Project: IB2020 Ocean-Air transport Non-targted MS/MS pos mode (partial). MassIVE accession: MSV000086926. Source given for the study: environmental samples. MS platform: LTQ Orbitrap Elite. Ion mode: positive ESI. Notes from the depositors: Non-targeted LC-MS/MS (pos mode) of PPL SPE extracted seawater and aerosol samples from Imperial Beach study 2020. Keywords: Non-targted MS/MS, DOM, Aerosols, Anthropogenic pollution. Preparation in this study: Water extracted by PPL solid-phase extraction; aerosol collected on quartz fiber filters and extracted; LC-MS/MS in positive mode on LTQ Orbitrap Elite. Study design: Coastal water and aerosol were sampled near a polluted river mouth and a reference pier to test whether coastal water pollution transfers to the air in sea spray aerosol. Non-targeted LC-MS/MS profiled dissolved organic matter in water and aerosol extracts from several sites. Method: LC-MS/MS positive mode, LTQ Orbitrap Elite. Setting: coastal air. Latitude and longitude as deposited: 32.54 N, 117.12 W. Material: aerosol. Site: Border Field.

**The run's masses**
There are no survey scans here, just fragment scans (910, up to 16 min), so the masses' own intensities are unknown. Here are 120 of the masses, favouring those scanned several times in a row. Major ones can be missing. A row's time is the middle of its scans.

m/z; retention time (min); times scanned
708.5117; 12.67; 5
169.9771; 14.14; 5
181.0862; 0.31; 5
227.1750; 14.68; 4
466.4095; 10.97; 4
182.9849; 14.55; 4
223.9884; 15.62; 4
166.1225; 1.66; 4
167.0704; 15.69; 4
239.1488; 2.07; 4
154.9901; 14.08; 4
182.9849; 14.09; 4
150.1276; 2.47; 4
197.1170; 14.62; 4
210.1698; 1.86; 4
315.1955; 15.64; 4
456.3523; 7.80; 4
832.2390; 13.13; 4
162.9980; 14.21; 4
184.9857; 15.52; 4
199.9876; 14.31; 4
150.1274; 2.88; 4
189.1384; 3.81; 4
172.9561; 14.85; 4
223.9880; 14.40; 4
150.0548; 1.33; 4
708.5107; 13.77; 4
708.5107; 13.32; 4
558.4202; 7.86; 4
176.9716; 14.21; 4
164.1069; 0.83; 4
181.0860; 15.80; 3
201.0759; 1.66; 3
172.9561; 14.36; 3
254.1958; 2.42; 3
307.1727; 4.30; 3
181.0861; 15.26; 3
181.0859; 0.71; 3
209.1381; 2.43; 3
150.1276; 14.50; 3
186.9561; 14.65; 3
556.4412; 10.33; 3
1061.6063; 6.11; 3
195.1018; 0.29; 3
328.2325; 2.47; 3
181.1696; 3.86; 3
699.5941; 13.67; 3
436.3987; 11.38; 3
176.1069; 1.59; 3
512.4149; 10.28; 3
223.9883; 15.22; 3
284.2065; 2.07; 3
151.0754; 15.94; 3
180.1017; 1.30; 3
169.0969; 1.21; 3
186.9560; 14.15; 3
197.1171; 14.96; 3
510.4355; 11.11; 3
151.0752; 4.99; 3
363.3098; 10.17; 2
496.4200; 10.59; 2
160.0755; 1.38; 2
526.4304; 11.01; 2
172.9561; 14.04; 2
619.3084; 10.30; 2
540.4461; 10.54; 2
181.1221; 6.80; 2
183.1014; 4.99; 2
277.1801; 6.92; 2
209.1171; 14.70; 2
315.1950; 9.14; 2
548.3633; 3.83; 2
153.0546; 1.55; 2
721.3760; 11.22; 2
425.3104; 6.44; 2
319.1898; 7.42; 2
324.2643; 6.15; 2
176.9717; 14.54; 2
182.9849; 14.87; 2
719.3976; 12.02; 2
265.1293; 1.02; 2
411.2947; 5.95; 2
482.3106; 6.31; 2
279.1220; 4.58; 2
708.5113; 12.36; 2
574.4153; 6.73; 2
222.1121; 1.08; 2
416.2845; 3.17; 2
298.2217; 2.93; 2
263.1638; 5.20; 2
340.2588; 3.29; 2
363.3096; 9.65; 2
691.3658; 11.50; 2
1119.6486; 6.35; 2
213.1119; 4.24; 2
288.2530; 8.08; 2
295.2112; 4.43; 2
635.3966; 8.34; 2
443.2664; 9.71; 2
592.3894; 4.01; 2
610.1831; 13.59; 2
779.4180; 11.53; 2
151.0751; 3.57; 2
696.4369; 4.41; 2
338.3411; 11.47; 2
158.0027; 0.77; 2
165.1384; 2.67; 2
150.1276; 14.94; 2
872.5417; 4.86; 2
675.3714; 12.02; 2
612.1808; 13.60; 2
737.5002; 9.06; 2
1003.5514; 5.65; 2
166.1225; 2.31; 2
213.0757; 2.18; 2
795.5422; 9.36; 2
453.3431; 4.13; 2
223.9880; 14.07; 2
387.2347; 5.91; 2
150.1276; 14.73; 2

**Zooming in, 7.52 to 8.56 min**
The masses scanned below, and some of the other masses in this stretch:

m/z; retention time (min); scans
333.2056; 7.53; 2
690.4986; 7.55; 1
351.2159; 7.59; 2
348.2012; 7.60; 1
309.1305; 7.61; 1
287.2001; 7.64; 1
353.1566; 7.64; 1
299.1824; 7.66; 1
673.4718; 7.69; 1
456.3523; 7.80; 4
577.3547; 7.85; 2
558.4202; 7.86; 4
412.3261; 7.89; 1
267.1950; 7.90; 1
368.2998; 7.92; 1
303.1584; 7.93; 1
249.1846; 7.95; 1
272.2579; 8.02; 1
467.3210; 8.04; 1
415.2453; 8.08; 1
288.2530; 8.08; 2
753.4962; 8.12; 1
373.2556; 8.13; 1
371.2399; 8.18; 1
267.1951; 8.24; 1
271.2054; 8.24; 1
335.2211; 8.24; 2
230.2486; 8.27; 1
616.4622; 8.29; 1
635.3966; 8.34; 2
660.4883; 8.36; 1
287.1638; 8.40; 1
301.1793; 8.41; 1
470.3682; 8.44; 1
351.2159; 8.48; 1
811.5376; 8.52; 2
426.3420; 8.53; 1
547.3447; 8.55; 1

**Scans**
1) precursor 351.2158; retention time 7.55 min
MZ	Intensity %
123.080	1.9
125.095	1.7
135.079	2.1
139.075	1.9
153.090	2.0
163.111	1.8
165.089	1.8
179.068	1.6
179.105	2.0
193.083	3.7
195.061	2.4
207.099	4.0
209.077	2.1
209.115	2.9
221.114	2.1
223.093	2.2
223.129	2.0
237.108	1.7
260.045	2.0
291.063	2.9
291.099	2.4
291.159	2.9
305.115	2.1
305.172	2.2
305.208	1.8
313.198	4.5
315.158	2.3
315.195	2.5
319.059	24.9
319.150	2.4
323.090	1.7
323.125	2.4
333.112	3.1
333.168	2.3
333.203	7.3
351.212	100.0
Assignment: Precursor loses 2 H2O to 315.195. Small ions: 163.111 C11H15O+, 139.075 C8H11O2+, 123.080 C8H11O+.

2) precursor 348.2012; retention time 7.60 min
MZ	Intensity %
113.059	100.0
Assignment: Best ion formula, uncertain: C16H30NO7+. A better scan would help confirm this.
Peak assignments: m/z 113.059 C6H9O2+

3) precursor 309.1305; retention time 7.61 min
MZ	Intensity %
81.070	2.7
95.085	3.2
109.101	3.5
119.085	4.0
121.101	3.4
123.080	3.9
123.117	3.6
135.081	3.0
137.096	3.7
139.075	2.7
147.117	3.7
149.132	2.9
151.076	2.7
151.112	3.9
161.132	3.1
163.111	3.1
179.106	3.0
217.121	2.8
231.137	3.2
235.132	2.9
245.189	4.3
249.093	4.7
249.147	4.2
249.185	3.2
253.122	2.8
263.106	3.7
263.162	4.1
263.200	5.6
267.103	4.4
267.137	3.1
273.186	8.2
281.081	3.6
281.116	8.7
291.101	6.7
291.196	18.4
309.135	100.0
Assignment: Small ions: 163.111 C11H15O+, 149.132 C11H17+, 147.117 C11H15+, 139.075 C8H11O2+, 137.096 C9H13O+, 135.081 C9H11O+, 123.117 C9H15+, 123.080 C8H11O+, 121.101 C9H13+, 119.085 C9H11+, 109.101 C8H13+, 95.085 C7H11+, 81.070 C6H9+.

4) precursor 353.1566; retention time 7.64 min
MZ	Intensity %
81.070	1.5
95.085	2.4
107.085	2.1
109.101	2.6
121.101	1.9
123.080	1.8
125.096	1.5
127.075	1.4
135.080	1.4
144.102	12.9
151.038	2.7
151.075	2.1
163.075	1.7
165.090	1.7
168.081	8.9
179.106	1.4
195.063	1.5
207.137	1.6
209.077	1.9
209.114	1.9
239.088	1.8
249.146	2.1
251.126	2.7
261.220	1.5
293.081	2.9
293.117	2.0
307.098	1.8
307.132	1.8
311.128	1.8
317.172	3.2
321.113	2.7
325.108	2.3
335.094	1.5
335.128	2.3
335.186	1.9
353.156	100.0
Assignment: Best ion formula, uncertain: C16H26NaO7+. This ion alone may not settle the call.

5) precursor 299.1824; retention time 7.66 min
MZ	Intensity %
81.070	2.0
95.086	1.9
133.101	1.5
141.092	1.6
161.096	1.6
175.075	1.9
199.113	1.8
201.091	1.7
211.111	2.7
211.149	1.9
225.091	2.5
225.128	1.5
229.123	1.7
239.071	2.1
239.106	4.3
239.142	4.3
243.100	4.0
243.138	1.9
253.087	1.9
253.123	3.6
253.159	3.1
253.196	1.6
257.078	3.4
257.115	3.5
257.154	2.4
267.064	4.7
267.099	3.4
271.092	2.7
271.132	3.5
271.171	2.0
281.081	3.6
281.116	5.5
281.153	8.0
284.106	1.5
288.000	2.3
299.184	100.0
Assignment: Small ions: 95.086 C7H11+.

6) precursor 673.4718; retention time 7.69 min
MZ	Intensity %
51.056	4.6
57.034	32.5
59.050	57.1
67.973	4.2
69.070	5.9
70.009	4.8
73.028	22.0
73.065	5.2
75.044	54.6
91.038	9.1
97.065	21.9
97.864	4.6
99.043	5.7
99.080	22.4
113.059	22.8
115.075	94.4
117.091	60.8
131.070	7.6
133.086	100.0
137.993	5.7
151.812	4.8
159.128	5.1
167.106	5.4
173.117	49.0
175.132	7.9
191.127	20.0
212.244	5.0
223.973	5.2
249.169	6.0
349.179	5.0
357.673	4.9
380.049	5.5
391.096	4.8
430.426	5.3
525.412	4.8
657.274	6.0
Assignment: C33H69O13+; most likely C33H68O13 as [M+H]+. No structure assigned.
Peak assignments: m/z 57.034 C3H5O+; m/z 59.050 C3H7O+; m/z 69.070 C5H9+; m/z 73.028 C3H5O2+; m/z 73.065 C4H9O+; m/z 75.044 C3H7O2+; m/z 91.038 C3H7O3+; m/z 97.065 C6H9O+; m/z 99.080 C6H11O+; m/z 113.059 C6H9O2+; m/z 115.075 C6H11O2+; m/z 117.091 C6H13O2+; m/z 131.070 C6H11O3+; m/z 133.086 C6H13O3+; m/z 167.106 C10H15O2+; m/z 173.117 C9H17O3+; m/z 175.132 C9H19O3+; m/z 191.127 C9H19O4+; m/z 249.169 C12H25O5+; m/z 525.412 C31H57O6+
Structure candidates for C33H68O13 [M+H]+, most likely first: CC(COCC(C)OC(C)COCC(C)OC(C)CO)OCC(O)COCC(C)OCC(C)OC(C)COCC(C)OC(C)CO (0.18); CC(O)COC(C)COC(C)COC(C)COC(C)COC(C)COC(C)COC(C)COC(C)COC(C)COCC(O)CO (in silico) (0.04); CC(CO)OCC(C)OCC(C)OCC(C)OCC(C)OCC(C)OCC(C)OCC(C)OCC(C)OCC(C)OCC(O)CO (in silico) (0.04); other (0.74)

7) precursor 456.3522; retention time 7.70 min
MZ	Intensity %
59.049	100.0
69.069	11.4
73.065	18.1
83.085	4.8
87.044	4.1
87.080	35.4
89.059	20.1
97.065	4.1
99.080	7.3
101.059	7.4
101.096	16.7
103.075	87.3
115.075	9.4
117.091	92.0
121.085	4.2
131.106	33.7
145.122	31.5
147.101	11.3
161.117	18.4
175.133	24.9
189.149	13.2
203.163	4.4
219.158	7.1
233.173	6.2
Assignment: Best ion formula, uncertain: C22H50NO8+. This spectrum alone may not be enough to confirm it.
Peak assignments: m/z 59.049 C3H7O+; m/z 69.069 C5H9+; m/z 73.065 C4H9O+; m/z 83.085 C6H11+; m/z 87.044 C4H7O2+; m/z 87.080 C5H11O+; m/z 89.059 C4H9O2+; m/z 97.065 C6H9O+; m/z 99.080 C6H11O+; m/z 101.059 C5H9O2+; m/z 101.096 C6H13O+; m/z 103.075 C5H11O2+; m/z 115.075 C6H11O2+; m/z 117.091 C6H13O2+; m/z 121.085 C5H13O3+; m/z 131.106 C7H15O2+; m/z 145.122 C8H17O2+; m/z 147.101 C7H15O3+; m/z 161.117 C8H17O3+; m/z 175.133 C9H19O3+; m/z 189.149 C10H21O3+; m/z 203.163 C11H23O3+; m/z 219.158 C11H23O4+

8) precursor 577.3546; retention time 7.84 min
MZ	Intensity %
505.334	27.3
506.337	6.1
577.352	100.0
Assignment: Best ion formula, uncertain: C27H54NaO11+.
Peak assignments: m/z 505.334 C24H50NaO9+ loss of C3H4O2; m/z 577.352 C27H54NaO11+ (precursor)

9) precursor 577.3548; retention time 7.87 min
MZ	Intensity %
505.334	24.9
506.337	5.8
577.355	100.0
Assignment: Best ion formula, uncertain: C27H54NaO11+.
Peak assignments: m/z 505.334 C24H50NaO9+ loss of C3H4O2; m/z 577.355 C27H54NaO11+ (precursor)

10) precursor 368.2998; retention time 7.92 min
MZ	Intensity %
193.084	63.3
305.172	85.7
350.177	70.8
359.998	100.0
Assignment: Best ion formula, uncertain: C18H42NO6+. This ion alone may not settle the call.

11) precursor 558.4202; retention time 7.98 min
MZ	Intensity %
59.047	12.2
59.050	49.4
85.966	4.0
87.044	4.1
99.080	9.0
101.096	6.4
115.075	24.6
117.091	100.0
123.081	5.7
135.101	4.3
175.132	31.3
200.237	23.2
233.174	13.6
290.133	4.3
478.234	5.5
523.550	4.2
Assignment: The ion is C27H60NO10+. Likely class: Organooxygen compounds.
Peak assignments: m/z 59.050 C3H7O+; m/z 87.044 C4H7O2+; m/z 99.080 C6H11O+; m/z 101.096 C6H13O+; m/z 115.075 C6H11O2+; m/z 117.091 C6H13O2+; m/z 123.081 C8H11O+; m/z 135.101 C6H15O3+; m/z 175.132 C9H19O3+; m/z 200.237 C13H30N+; m/z 233.174 C12H25O4+

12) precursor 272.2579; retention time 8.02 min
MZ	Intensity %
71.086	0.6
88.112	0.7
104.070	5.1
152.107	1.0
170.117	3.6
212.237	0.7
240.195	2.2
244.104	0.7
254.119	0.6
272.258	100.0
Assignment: C16H34NO2+; most likely C16H33NO2 as [M+H]+. No structure assigned.

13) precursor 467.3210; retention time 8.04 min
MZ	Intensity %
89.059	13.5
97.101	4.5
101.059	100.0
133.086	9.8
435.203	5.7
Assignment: C23H47O9+; most likely C23H46O9 as [M+H]+. No structure assigned.
Peak assignments: m/z 89.059 C4H9O2+; m/z 97.101 C7H13+; m/z 101.059 C5H9O2+; m/z 133.086 C6H13O3+
Structure candidates for C23H46O9 [M+H]+, most likely first: CC(=O)OC(C)COC(C)COC(C)COC(C)COC(C)COC(C)COC(C)CO (in silico) (0.10); CC(=O)OCC(C)OCC(C)OCC(C)OCC(C)OCC(C)OCC(C)OCC(C)O (in silico) (0.04); other (0.86)

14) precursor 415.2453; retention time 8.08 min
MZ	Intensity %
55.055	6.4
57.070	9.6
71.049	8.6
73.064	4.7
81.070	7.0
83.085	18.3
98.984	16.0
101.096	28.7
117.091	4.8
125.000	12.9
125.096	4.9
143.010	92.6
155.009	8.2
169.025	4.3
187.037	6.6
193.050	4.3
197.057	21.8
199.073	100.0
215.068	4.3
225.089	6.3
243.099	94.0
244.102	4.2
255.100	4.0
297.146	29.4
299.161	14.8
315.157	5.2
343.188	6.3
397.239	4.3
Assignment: C18H40O8P+; most likely C18H39O8P as [M+H]+. No structure assigned.
Peak assignments: m/z 55.055 C4H7+; m/z 57.070 C4H9+; m/z 71.049 C4H7O+; m/z 73.064 C4H9O+; m/z 81.070 C6H9+; m/z 83.085 C6H11+; m/z 98.984 H4O4P+; m/z 101.096 C6H13O+; m/z 117.091 C6H13O2+; m/z 125.000 C2H6O4P+; m/z 125.096 C8H13O+; m/z 143.010 C2H8O5P+; m/z 155.009 C3H8O5P+; m/z 169.025 C4H10O5P+; m/z 187.037 C4H12O6P+; m/z 197.057 C6H14O5P+; m/z 199.073 C6H16O5P+; m/z 243.099 C8H20O6P+ loss of C10H20O2; m/z 297.146 C12H26O6P+ loss of C6H14O2; m/z 299.161 C12H28O6P+ loss of C6H12O2; m/z 315.157 C12H28O7P+ loss of C6H12O

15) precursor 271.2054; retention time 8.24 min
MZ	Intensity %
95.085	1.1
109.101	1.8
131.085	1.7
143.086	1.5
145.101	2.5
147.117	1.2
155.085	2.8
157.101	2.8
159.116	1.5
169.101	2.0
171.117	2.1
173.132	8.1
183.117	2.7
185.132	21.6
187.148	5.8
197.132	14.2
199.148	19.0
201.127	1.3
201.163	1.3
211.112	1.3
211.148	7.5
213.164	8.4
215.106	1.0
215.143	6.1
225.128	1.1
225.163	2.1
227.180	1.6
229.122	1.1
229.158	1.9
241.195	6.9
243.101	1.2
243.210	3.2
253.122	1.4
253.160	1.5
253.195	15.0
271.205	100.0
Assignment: The ion is C19H27O+.
Peak assignments: m/z 95.085 C7H11+ loss of C12H16O; m/z 109.101 C8H13+ loss of C11H14O; m/z 131.085 C10H11+ loss of C9H16O; m/z 143.086 C11H11+ loss of C8H16O; m/z 145.101 C11H13+ loss of C8H14O; m/z 147.117 C11H15+ loss of C8H12O; m/z 155.085 C12H11+ loss of C7H16O; m/z 157.101 C12H13+ loss of C7H14O; m/z 159.116 C12H15+ loss of C7H12O; m/z 169.101 C13H13+ loss of C6H14O; m/z 171.117 C13H15+ loss of C6H12O; m/z 173.132 C13H17+ loss of C6H10O; m/z 183.117 C14H15+ loss of C5H12O; m/z 185.132 C14H17+ loss of C5H10O; m/z 187.148 C14H19+ loss of C5H8O; m/z 197.132 C15H17+ loss of C4H10O; m/z 199.148 C15H19+ loss of C4H8O; m/z 201.127 C14H17O+ loss of C5H10; m/z 201.163 C15H21+ loss of C4H6O; m/z 211.148 C16H19+ loss of C3H8O; m/z 213.164 C16H21+ loss of C3H6O; m/z 215.143 C15H19O+ loss of C4H8; m/z 225.163 C17H21+ loss of C2H6O; m/z 227.180 C17H23+ loss of C2H4O; m/z 229.158 C16H21O+ loss of C3H6; m/z 241.195 C18H25+ loss of CH2O; m/z 243.210 C18H27+ loss of CO; m/z 253.195 C19H25+ loss of H2O; m/z 271.205 C19H27O+ (precursor)

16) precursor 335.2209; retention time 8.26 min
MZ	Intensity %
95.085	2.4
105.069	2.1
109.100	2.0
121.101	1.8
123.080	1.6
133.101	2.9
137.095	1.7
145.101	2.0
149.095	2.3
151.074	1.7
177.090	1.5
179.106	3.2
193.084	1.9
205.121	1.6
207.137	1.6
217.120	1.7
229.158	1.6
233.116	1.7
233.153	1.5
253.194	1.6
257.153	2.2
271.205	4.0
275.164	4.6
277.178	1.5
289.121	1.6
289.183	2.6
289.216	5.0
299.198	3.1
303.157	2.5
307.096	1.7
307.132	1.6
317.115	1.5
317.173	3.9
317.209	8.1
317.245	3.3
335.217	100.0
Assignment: Precursor loses H2O to 317.209, 2 H2O to 299.198, CH2O2 to 289.216, CH2O2 + H2O to 271.205. Small ions: 145.101 C11H13+, 137.095 C9H13O+, 133.101 C10H13+, 121.101 C9H13+, 95.085 C7H11+.

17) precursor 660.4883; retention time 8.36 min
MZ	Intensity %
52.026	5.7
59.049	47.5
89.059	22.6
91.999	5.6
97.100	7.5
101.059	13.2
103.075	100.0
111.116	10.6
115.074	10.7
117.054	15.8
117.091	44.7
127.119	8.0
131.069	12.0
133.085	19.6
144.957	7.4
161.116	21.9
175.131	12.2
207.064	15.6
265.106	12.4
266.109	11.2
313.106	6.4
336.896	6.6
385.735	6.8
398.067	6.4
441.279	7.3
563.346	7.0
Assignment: C32H70NO12+; most likely C32H66O12 as [M+NH4]+. No structure assigned.
Peak assignments: m/z 59.049 C3H7O+; m/z 89.059 C4H9O2+; m/z 97.100 C7H13+; m/z 101.059 C5H9O2+; m/z 103.075 C5H11O2+; m/z 111.116 C8H15+; m/z 115.074 C6H11O2+; m/z 117.054 C5H9O3+; m/z 117.091 C6H13O2+; m/z 131.069 C6H11O3+; m/z 133.085 C6H13O3+; m/z 161.116 C8H17O3+; m/z 207.064 C11H11O4+; m/z 265.106 C14H17O5+

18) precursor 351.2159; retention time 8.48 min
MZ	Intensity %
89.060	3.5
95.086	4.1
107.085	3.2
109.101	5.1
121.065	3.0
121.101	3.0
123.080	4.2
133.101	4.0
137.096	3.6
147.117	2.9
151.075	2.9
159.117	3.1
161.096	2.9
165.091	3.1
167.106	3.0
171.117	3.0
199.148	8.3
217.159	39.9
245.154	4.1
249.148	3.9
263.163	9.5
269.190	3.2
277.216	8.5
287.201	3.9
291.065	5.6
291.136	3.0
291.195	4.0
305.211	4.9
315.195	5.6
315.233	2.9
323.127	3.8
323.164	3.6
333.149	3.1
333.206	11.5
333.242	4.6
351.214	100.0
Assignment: C20H31O5+; most likely C20H30O5 as [M+H]+. No structure assigned.
Peak assignments: m/z 95.086 C7H11+; m/z 107.085 C8H11+; m/z 109.101 C8H13+; m/z 121.065 C8H9O+; m/z 121.101 C9H13+; m/z 123.080 C8H11O+; m/z 133.101 C10H13+; m/z 137.096 C9H13O+; m/z 147.117 C11H15+; m/z 151.075 C9H11O2+; m/z 159.117 C12H15+ loss of C8H16O5; m/z 161.096 C11H13O+ loss of C9H18O4; m/z 165.091 C10H13O2+ loss of C10H18O3; m/z 167.106 C10H15O2+ loss of C10H16O3; m/z 171.117 C13H15+ loss of C7H16O5; m/z 199.148 C15H19+ loss of C5H12O5; m/z 217.159 C15H21O+ loss of C5H10O4; m/z 245.154 C16H21O2+ loss of C4H10O3; m/z 249.148 C15H21O3+ loss of C5H10O2; m/z 263.163 C16H23O3+ loss of C4H8O2; m/z 269.190 C19H25O+; m/z 277.216 C18H29O2+ loss of C2H2O3; m/z 287.201 C19H27O2+ loss of CH2O2 + H2O; m/z 291.195 C18H27O3+ loss of C2H4O2; m/z 305.211 C19H29O3+ loss of CH2O2; m/z 315.195 C20H27O3+ loss of 2 H2O; m/z 333.206 C20H29O4+ loss of H2O; m/z 351.214 C20H31O5+ (precursor)

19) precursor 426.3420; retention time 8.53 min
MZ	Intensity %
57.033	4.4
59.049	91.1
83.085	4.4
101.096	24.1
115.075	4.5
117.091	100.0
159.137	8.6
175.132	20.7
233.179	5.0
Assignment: C21H48NO7+; most likely C21H44O7 as [M+NH4]+. No structure assigned. Likely class: Organooxygen compounds.
Peak assignments: m/z 57.033 C3H5O+; m/z 59.049 C3H7O+; m/z 83.085 C6H11+; m/z 101.096 C6H13O+; m/z 115.075 C6H11O2+; m/z 117.091 C6H13O2+; m/z 159.137 C9H19O2+; m/z 175.132 C9H19O3+
Structure candidates for C21H44O7 [M+NH4]+, most likely first: CC(O)COC(C)COC(C)COC(C)COC(C)COC(C)COC(C)C (in silico) (0.10); CC(C)OC(C)COC(C)COC(C)COC(C)COC(C)COC(C)CO (0.05); other (0.85)

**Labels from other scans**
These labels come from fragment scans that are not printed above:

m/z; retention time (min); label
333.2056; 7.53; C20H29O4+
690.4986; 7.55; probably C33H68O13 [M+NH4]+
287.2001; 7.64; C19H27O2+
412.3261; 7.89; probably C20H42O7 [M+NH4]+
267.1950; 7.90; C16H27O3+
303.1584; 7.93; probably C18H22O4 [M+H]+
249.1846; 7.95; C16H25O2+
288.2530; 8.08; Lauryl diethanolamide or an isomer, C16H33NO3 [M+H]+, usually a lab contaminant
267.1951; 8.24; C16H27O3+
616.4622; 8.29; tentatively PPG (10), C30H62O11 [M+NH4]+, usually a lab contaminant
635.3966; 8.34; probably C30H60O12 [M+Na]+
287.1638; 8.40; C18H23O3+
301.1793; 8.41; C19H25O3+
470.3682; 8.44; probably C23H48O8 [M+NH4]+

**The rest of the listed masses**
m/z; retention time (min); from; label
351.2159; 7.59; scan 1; not assigned
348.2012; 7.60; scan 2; tentatively C16H30NO7+
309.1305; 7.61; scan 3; not assigned
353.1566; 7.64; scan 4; tentatively C16H26NaO7+
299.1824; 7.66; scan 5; not assigned
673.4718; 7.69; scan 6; probably C33H68O13 [M+H]+
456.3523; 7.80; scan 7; tentatively C22H50NO8+
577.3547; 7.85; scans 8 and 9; tentatively C27H54NaO11+
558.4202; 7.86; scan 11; C27H60NO10+
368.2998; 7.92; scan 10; tentatively C18H42NO6+
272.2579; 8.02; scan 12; probably C16H33NO2 [M+H]+
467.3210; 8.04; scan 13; probably C23H46O9 [M+H]+
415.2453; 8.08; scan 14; probably C18H39O8P [M+H]+
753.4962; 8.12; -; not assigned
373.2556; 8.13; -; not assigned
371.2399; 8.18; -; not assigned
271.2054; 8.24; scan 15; C19H27O+
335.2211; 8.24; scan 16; not assigned
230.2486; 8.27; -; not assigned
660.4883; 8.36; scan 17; probably C32H66O12 [M+NH4]+
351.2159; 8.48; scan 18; probably C20H30O5 [M+H]+
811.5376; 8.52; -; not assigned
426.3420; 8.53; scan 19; probably C21H44O7 [M+NH4]+
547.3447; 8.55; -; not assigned